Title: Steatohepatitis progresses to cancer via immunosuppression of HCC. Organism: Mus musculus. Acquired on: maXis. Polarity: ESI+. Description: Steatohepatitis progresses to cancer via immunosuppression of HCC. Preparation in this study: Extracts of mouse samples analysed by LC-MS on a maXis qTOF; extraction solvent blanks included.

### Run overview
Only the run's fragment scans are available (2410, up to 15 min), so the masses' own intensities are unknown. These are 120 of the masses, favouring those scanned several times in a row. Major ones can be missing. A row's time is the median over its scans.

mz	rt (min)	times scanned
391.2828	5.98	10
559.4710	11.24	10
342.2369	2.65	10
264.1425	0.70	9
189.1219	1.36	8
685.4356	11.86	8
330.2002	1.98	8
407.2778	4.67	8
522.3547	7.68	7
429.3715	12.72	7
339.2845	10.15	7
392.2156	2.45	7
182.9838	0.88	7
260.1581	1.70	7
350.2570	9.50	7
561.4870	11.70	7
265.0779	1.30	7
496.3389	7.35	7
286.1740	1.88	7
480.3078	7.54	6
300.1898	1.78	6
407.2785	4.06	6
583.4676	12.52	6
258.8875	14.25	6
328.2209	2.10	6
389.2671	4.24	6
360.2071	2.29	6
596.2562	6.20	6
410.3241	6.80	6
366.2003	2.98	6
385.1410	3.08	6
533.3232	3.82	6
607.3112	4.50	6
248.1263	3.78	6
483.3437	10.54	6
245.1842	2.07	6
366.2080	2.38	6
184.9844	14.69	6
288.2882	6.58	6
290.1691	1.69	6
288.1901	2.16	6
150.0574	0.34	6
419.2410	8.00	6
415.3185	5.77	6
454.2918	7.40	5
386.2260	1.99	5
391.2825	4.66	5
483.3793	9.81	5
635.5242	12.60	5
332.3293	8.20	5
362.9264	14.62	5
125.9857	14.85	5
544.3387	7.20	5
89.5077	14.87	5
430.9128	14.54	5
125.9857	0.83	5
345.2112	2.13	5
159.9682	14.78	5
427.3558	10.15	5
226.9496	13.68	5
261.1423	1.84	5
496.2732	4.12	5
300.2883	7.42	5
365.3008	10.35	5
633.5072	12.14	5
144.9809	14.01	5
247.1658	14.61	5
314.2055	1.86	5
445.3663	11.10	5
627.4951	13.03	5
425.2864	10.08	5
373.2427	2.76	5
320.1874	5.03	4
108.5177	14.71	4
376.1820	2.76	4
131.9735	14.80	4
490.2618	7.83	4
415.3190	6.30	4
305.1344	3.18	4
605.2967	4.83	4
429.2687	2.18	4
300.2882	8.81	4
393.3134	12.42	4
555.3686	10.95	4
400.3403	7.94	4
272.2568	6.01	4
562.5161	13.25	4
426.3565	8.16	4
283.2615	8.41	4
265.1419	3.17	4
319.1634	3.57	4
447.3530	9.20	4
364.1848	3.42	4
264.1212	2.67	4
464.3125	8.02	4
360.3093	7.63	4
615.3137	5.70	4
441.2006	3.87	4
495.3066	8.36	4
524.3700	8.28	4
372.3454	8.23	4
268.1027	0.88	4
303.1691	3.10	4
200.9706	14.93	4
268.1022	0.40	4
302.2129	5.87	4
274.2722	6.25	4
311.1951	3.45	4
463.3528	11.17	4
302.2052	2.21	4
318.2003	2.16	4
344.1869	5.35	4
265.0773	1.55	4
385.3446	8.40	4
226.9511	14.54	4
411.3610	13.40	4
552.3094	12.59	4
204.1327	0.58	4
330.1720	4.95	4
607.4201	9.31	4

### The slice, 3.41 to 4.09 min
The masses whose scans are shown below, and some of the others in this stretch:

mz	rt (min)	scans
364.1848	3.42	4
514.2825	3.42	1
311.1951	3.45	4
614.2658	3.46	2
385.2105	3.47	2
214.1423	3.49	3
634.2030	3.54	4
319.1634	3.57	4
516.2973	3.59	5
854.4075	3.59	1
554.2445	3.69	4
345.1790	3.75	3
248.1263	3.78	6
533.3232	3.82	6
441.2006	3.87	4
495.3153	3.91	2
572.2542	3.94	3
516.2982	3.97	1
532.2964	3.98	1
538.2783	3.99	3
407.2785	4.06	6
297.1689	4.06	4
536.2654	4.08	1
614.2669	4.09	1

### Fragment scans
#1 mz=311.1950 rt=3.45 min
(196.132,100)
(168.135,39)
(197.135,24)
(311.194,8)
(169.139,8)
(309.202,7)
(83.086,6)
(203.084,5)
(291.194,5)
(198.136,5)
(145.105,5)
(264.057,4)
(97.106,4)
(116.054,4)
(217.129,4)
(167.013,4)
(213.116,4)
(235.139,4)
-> Ion C16H27N2O4+, likely [M+H]+ of C16H26N2O4; structure open. A better scan would help confirm this.

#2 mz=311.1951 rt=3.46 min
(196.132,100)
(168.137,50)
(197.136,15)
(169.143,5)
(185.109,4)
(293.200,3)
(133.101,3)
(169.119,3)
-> Ion C16H27N2O4+, likely [M+H]+ of C16H26N2O4; structure open. Class: Carboxylic acids and derivatives.
Structure candidates for C16H26N2O4 [M+H]+, most likely first:
  CC(C)(C)CC(=O)N1CCCC1C(=O)N1CCC(C(=O)O)C1, p=13%
  CCCCCC(=O)N1CCCC1C(=O)N1CCCC1C(=O)O (in silico), p=6%
  not listed, p=81%

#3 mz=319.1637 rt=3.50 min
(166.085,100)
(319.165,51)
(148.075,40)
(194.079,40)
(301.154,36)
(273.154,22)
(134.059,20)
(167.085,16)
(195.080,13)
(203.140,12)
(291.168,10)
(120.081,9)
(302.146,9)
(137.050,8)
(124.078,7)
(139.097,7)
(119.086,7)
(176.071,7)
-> Ion C17H23N2O4+, likely [M+H]+ of C17H22N2O4; structure open.

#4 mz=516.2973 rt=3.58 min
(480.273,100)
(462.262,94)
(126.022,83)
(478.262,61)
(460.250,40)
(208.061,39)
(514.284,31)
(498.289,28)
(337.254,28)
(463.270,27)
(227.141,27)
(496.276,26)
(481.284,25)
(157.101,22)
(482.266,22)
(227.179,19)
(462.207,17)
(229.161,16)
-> Ion C26H46NO7S+, likely [M+H]+ of C26H45NO7S; structure open. Class: Steroids and steroid derivatives.
Structure candidates for C26H45NO7S [M+H]+, most likely first:
  taurohyocholic acid, CC(CCC(=O)NCCS(=O)(=O)O)C1CCC2C3C(O)C(O)C4CC(O)CCC4(C)C3CCC12C, p=8%
  Taurocholic acid, CC(CCC(=O)NCCS(=O)(=O)O)C1CCC2C3C(O)CC4CC(O)CCC4(C)C3CC(O)C12C, p=5%
  CC(CCC(=O)NCCS(=O)(=O)O)C1CCC2C3(O)CCC4CC(O)CCC4(C)C3CC(O)C12C, p=4%
  not listed, p=83%

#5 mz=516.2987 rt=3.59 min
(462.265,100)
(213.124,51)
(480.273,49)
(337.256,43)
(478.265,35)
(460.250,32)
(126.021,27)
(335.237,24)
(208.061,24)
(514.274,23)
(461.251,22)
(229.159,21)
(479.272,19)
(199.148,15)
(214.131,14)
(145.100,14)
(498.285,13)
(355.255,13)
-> Ion C26H46NO7S+, likely [M+H]+ of C26H45NO7S; structure open. Class: Steroids and steroid derivatives.
Structure candidates for C26H45NO7S [M+H]+, most likely first:
  taurohyocholic acid, CC(CCC(=O)NCCS(=O)(=O)O)C1CCC2C3C(O)C(O)C4CC(O)CCC4(C)C3CCC12C, p=8%
  CC(CCC(=O)NCCS(=O)(=O)O)C1CCC2C3(O)CCC4CC(O)CCC4(C)C3CC(O)C12C, p=6%
  not listed, p=86%

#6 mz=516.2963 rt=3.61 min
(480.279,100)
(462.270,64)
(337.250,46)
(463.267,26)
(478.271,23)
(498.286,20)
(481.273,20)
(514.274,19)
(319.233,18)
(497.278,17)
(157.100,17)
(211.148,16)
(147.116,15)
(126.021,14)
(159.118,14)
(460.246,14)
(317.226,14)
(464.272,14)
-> Ion C26H46NO7S+, likely [M+H]+ of C26H45NO7S; structure open.
Structure candidates for C26H45NO7S [M+H]+, most likely first:
  taurohyocholic acid, CC(CCC(=O)NCCS(=O)(=O)O)C1CCC2C3C(O)C(O)C4CC(O)CCC4(C)C3CCC12C, p=8%
  Taurocholic acid, CC(CCC(=O)NCCS(=O)(=O)O)C1CCC2C3C(O)CC4CC(O)CCC4(C)C3CC(O)C12C, p=6%
  CC(CCC(=O)NCCS(=O)(=O)O)C1CCC2C3(O)CCC4CC(O)CCC4(C)C3CC(O)C12C, p=5%
  not listed, p=81%

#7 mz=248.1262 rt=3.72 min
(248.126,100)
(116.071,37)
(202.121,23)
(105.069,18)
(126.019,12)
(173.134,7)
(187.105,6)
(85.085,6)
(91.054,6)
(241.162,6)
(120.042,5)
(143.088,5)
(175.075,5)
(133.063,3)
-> [M+H]+ of C14H17NO3; best candidate, uncertain: 1-(3-phenylpropanoyl)pyrrolidine-2-carboxylic acid, O=C(O)C1CCCN1C(=O)CCc1ccccc1. Class: Carboxylic acids and derivatives.
Structure candidates for C14H17NO3 [M+H]+, most likely first:
  1-(3-phenylpropanoyl)pyrrolidine-2-carboxylic acid, O=C(O)C1CCCN1C(=O)CCc1ccccc1, p=54%
  not listed, p=46%

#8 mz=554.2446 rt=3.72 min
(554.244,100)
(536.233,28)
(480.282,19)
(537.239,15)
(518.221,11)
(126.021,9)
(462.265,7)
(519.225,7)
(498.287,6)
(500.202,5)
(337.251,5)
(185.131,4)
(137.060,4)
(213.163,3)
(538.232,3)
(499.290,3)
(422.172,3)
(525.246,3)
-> Precursor loses H2O to 536.233, 2 H2O to 518.221.

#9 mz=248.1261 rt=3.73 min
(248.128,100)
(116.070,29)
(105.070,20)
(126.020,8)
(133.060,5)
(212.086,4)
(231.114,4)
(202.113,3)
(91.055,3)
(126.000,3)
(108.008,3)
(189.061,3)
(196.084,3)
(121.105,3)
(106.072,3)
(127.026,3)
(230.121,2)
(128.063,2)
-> Ion C14H18NO3+, likely [M+H]+ of C14H17NO3; structure open.

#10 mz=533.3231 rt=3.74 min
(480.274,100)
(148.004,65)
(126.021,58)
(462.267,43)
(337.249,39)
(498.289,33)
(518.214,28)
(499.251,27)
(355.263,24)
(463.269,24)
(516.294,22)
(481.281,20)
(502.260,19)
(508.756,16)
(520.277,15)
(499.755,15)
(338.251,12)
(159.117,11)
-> Tentatively taurohyocholic acid, CC(CCC(=O)NCCS(=O)(=O)O)C1CCC2C3C(O)C(O)C4CC(O)CCC4(C)C3CCC12C or a related isomer (C26H45NO7S, [M+NH4]+). Class: Steroids and steroid derivatives.
Structure candidates for C26H45NO7S [M+NH4]+, most likely first:
  taurohyocholic acid, CC(CCC(=O)NCCS(=O)(=O)O)C1CCC2C3C(O)C(O)C4CC(O)CCC4(C)C3CCC12C, p=14%
  not listed, p=86%

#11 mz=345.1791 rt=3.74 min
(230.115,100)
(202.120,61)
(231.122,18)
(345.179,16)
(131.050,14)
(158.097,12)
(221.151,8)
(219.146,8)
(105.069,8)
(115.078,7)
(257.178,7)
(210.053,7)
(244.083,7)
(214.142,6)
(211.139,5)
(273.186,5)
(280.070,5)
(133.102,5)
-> Ion C19H25N2O4+, likely [M+H]+ of C19H24N2O4; structure open. A better scan would help confirm this.

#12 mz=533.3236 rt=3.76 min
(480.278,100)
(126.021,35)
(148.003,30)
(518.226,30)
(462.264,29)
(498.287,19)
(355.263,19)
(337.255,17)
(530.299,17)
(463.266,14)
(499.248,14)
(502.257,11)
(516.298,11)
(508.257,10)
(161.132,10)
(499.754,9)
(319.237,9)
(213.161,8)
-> Tentatively Taurocholic acid, CC(CCC(=O)NCCS(=O)(=O)O)C1CCC2C3C(O)CC4CC(O)CCC4(C)C3CC(O)C12C or a related isomer (C26H45NO7S, [M+NH4]+).

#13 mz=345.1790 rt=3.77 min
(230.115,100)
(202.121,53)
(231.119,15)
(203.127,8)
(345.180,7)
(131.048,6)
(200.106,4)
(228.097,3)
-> Ion C19H25N2O4+, likely [M+H]+ of C19H24N2O4; structure open.
Structure candidates for C19H24N2O4 [M+H]+, most likely first:
  CC(C)C(NC(=O)C=Cc1ccccc1)C(=O)N1CCCC1C(=O)O, p=16%
  O=C(O)C1CCCN1C(=O)C1CCCN1C(=O)CCc1ccccc1 (in silico), p=7%
  not listed, p=77%

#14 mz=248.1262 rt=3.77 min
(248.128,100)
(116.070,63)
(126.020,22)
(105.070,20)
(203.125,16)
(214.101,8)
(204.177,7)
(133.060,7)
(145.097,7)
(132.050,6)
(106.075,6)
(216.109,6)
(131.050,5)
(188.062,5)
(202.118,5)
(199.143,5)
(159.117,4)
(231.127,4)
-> Ion C14H18NO3+, likely [M+H]+ of C14H17NO3; structure open. Class: Carboxylic acids and derivatives.
Structure candidates for C14H17NO3 [M+H]+, most likely first:
  1-(3-phenylpropanoyl)pyrrolidine-2-carboxylic acid, O=C(O)C1CCCN1C(=O)CCc1ccccc1, p=12%
  not listed, p=88%

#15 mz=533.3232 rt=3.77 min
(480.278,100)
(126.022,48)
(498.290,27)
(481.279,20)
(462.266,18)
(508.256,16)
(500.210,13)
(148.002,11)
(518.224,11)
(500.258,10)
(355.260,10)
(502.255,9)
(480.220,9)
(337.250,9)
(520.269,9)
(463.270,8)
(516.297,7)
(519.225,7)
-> Tentatively taurohyocholic acid, CC(CCC(=O)NCCS(=O)(=O)O)C1CCC2C3C(O)C(O)C4CC(O)CCC4(C)C3CCC12C or a related isomer (C26H45NO7S, [M+NH4]+). Class: Steroids and steroid derivatives.
Structure candidates for C26H45NO7S [M+NH4]+, most likely first:
  taurohyocholic acid, CC(CCC(=O)NCCS(=O)(=O)O)C1CCC2C3C(O)C(O)C4CC(O)CCC4(C)C3CCC12C, p=14%
  not listed, p=86%

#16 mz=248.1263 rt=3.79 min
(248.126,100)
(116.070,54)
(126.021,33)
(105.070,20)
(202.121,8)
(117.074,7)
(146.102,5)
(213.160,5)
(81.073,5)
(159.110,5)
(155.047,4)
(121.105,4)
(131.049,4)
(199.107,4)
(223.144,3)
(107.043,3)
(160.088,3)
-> Ion C14H18NO3+, likely [M+H]+ of C14H17NO3; structure open. Class: Carboxylic acids and derivatives.
Structure candidates for C14H17NO3 [M+H]+, most likely first:
  1-(3-phenylpropanoyl)pyrrolidine-2-carboxylic acid, O=C(O)C1CCCN1C(=O)CCc1ccccc1, p=36%
  not listed, p=64%

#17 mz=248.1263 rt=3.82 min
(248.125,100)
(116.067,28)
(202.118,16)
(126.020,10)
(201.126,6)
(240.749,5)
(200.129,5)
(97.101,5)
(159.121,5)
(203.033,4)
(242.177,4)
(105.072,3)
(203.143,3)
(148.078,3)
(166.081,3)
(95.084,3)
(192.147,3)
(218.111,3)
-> Tentative composition C14H18NO3+. A better scan would help confirm this.

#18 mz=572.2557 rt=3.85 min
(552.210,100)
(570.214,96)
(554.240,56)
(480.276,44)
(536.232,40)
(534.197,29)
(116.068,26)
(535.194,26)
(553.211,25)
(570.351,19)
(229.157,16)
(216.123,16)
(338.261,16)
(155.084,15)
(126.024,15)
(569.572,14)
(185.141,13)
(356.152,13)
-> Precursor loses H2O to 554.240, 2 H2O to 536.232.

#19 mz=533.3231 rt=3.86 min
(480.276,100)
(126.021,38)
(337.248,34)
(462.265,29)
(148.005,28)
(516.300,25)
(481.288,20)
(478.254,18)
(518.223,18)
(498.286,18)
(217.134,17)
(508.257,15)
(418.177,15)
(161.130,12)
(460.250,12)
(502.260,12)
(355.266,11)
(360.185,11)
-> Tentatively Taurocholic acid, CC(CCC(=O)NCCS(=O)(=O)O)C1CCC2C3C(O)CC4CC(O)CCC4(C)C3CC(O)C12C or a related isomer (C26H45NO7S, [M+NH4]+). Class: Steroids and steroid derivatives.

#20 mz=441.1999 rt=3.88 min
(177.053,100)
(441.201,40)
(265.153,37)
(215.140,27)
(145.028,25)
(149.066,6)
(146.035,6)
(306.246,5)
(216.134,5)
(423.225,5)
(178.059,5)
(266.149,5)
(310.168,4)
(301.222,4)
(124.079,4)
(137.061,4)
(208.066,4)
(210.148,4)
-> [M+H]+ of C24H28N2O6; probably Diferuloyl putrescine, COc1cc(C=CC(=O)NCCCCNC(=O)C=Cc2ccc(O)c(OC)c2)ccc1O or a near isomer. Class: Cinnamic acids and derivatives.
Structure candidates for C24H28N2O6 [M+H]+, most likely first:
  Diferuloyl putrescine, COc1cc(C=CC(=O)NCCCCNC(=O)C=Cc2ccc(O)c(OC)c2)ccc1O, p=43%
  COc1ccc(C=CC(=O)NCCCCNC(=O)C=Cc2ccc(OC)c(O)c2)cc1O, p=8%
  not listed, p=49%

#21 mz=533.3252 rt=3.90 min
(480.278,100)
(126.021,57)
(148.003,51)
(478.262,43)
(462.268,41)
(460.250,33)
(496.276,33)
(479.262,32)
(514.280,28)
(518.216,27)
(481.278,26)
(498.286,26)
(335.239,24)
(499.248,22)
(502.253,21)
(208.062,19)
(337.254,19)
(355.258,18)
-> Tentative composition C26H49N2O7S+. Class: Steroids and steroid derivatives.
Structure candidates for C26H45NO7S [M+NH4]+, most likely first:
  CC(CCC(=O)NCCS(=O)(=O)O)C1CCC2C3(O)CCC4CC(O)CCC4(C)C3CC(O)C12C, p=14%
  not listed, p=86%

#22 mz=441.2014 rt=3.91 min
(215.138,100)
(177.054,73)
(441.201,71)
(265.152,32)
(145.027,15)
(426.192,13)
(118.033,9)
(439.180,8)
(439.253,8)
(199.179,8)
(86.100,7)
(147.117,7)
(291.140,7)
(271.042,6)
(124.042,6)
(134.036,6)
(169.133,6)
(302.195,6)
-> [M+H]+ of C24H28N2O6; probably Diferuloyl putrescine, COc1cc(C=CC(=O)NCCCCNC(=O)C=Cc2ccc(O)c(OC)c2)ccc1O or a near isomer.
Structure candidates for C24H28N2O6 [M+H]+, most likely first:
  Diferuloyl putrescine, COc1cc(C=CC(=O)NCCCCNC(=O)C=Cc2ccc(O)c(OC)c2)ccc1O, p=43%
  COc1cc(C=CC(=O)N(CCCCN)C(=O)C=Cc2ccc(O)c(OC)c2)ccc1O, p=7%
  COc1ccc(C=CC(=O)NCCCCNC(=O)C=Cc2ccc(OC)c(O)c2)cc1O, p=4%
  not listed, p=46%

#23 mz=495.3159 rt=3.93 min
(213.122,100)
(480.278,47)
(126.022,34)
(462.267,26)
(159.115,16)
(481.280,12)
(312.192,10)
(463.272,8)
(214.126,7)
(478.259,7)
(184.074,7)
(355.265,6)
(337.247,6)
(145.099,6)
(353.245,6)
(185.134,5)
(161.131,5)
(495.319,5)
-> Tentative composition C25H43N4O6+.

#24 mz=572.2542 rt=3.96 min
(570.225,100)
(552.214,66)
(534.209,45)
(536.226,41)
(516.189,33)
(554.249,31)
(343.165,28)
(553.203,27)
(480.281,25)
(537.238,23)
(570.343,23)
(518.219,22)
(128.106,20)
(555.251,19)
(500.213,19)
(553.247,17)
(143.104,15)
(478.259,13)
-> Precursor loses 2 H2O to 536.226, 3 H2O to 518.219, C4H8 to 516.189.

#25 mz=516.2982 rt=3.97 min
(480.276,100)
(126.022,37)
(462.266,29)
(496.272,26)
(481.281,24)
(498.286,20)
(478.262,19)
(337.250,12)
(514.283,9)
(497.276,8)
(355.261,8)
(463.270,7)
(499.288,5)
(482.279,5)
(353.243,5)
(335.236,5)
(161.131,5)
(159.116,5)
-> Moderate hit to taurohyocholic acid, CC(CCC(=O)NCCS(=O)(=O)O)C1CCC2C3C(O)C(O)C4CC(O)CCC4(C)C3CCC12C; C26H45NO7S as [M+H]+. The formula is firmer than the structure.

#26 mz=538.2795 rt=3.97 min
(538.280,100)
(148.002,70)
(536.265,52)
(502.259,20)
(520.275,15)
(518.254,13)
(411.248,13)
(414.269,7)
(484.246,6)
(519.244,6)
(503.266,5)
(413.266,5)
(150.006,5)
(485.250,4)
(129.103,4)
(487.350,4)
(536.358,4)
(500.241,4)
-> Elutes with scan 25, and together they fit one molecule, C26H45NO7S, as [M+H]+ there and [M+Na]+ here. So this ion is probably C26H45NNaO7S+.
Structure candidates for C26H45NO7S [M+Na]+, most likely first:
  taurohyocholic acid, CC(CCC(=O)NCCS(=O)(=O)O)C1CCC2C3C(O)C(O)C4CC(O)CCC4(C)C3CCC12C, p=16%
  Taurocholic acid, CC(CCC(=O)NCCS(=O)(=O)O)C1CCC2C3C(O)CC4CC(O)CCC4(C)C3CC(O)C12C, p=12%
  CC(CCC(=O)NCCS(=O)(=O)O)C1CCC2C3CC(O)C4CC(O)CCC4(C)C3CC(O)C12C, p=4%
  CC(CCC(=O)NCCS(=O)(=O)O)C1CCC2C3C(O)CC4CC(O)CCC4(C)C3C(O)CC12C, p=3%
  not listed, p=65%

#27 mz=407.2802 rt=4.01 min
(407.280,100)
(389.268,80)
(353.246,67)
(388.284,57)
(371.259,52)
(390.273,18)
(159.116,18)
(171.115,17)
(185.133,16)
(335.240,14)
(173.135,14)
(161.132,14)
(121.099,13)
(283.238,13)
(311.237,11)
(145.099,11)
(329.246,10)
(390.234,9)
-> Ion C24H39O5+, likely [M+H]+ of C24H38O5; structure open.

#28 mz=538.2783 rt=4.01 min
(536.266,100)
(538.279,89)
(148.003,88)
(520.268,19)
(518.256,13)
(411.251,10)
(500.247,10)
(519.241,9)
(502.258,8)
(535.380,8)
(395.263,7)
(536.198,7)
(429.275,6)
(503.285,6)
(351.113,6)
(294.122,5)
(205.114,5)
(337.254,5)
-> Comes out with scan 25, and together they fit one molecule, C26H45NO7S, as [M+H]+ there and [M+Na]+ here. So this ion is probably C26H45NNaO7S+.

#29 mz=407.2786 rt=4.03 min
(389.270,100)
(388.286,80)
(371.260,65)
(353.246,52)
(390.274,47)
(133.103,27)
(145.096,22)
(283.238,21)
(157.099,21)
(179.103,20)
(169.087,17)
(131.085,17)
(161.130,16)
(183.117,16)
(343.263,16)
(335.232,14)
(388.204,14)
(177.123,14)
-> Tentative composition C24H39O5+.

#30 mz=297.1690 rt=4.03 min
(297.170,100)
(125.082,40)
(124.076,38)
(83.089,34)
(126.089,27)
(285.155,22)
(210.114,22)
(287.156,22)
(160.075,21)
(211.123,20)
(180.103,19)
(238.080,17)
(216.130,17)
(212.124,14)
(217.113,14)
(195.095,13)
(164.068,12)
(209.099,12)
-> Tentative composition C16H25O5+. A better scan would help confirm this. Much of the strong signal is not assigned to this ion.

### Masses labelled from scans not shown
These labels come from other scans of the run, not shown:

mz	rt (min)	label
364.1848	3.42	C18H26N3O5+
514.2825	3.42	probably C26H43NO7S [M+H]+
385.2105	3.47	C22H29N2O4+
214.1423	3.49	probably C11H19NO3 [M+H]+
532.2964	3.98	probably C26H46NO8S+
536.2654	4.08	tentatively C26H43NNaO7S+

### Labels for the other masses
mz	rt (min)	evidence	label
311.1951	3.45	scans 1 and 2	probably C16H26N2O4 [M+H]+
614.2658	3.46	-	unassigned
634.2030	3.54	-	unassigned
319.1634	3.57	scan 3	probably C17H22N2O4 [M+H]+
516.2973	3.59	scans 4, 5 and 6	probably C26H45NO7S [M+H]+
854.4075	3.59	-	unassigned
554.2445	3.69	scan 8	unassigned
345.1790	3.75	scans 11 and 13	probably C19H24N2O4 [M+H]+
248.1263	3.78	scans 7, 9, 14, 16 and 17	tentatively 1-(3-phenylpropanoyl)pyrrolidine-2-carboxylic acid, C14H17NO3 [M+H]+
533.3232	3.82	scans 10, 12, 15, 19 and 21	tentatively taurohyocholic acid or an isomer, C26H45NO7S [M+NH4]+
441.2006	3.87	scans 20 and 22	likely Diferuloyl putrescine or an isomer, C24H28N2O6 [M+H]+
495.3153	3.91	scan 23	tentatively C25H43N4O6+
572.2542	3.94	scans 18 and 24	unassigned
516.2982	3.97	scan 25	tentatively taurohyocholic acid or an isomer, C26H45NO7S [M+H]+
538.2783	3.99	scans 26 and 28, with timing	probably [M+Na]+ of the molecule that gives 516.2982 (tentatively taurohyocholic acid or an isomer)
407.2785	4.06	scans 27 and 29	probably C24H38O5 [M+H]+
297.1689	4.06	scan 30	tentatively C16H25O5+ (the spectrum may be mixed)
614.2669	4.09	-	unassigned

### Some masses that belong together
- At 3.97 min, 2 masses probably come from one molecule, tentatively taurohyocholic acid or an isomer (C26H45NO7S): 516.2982 [M+H]+ and 538.2783 [M+Na]+.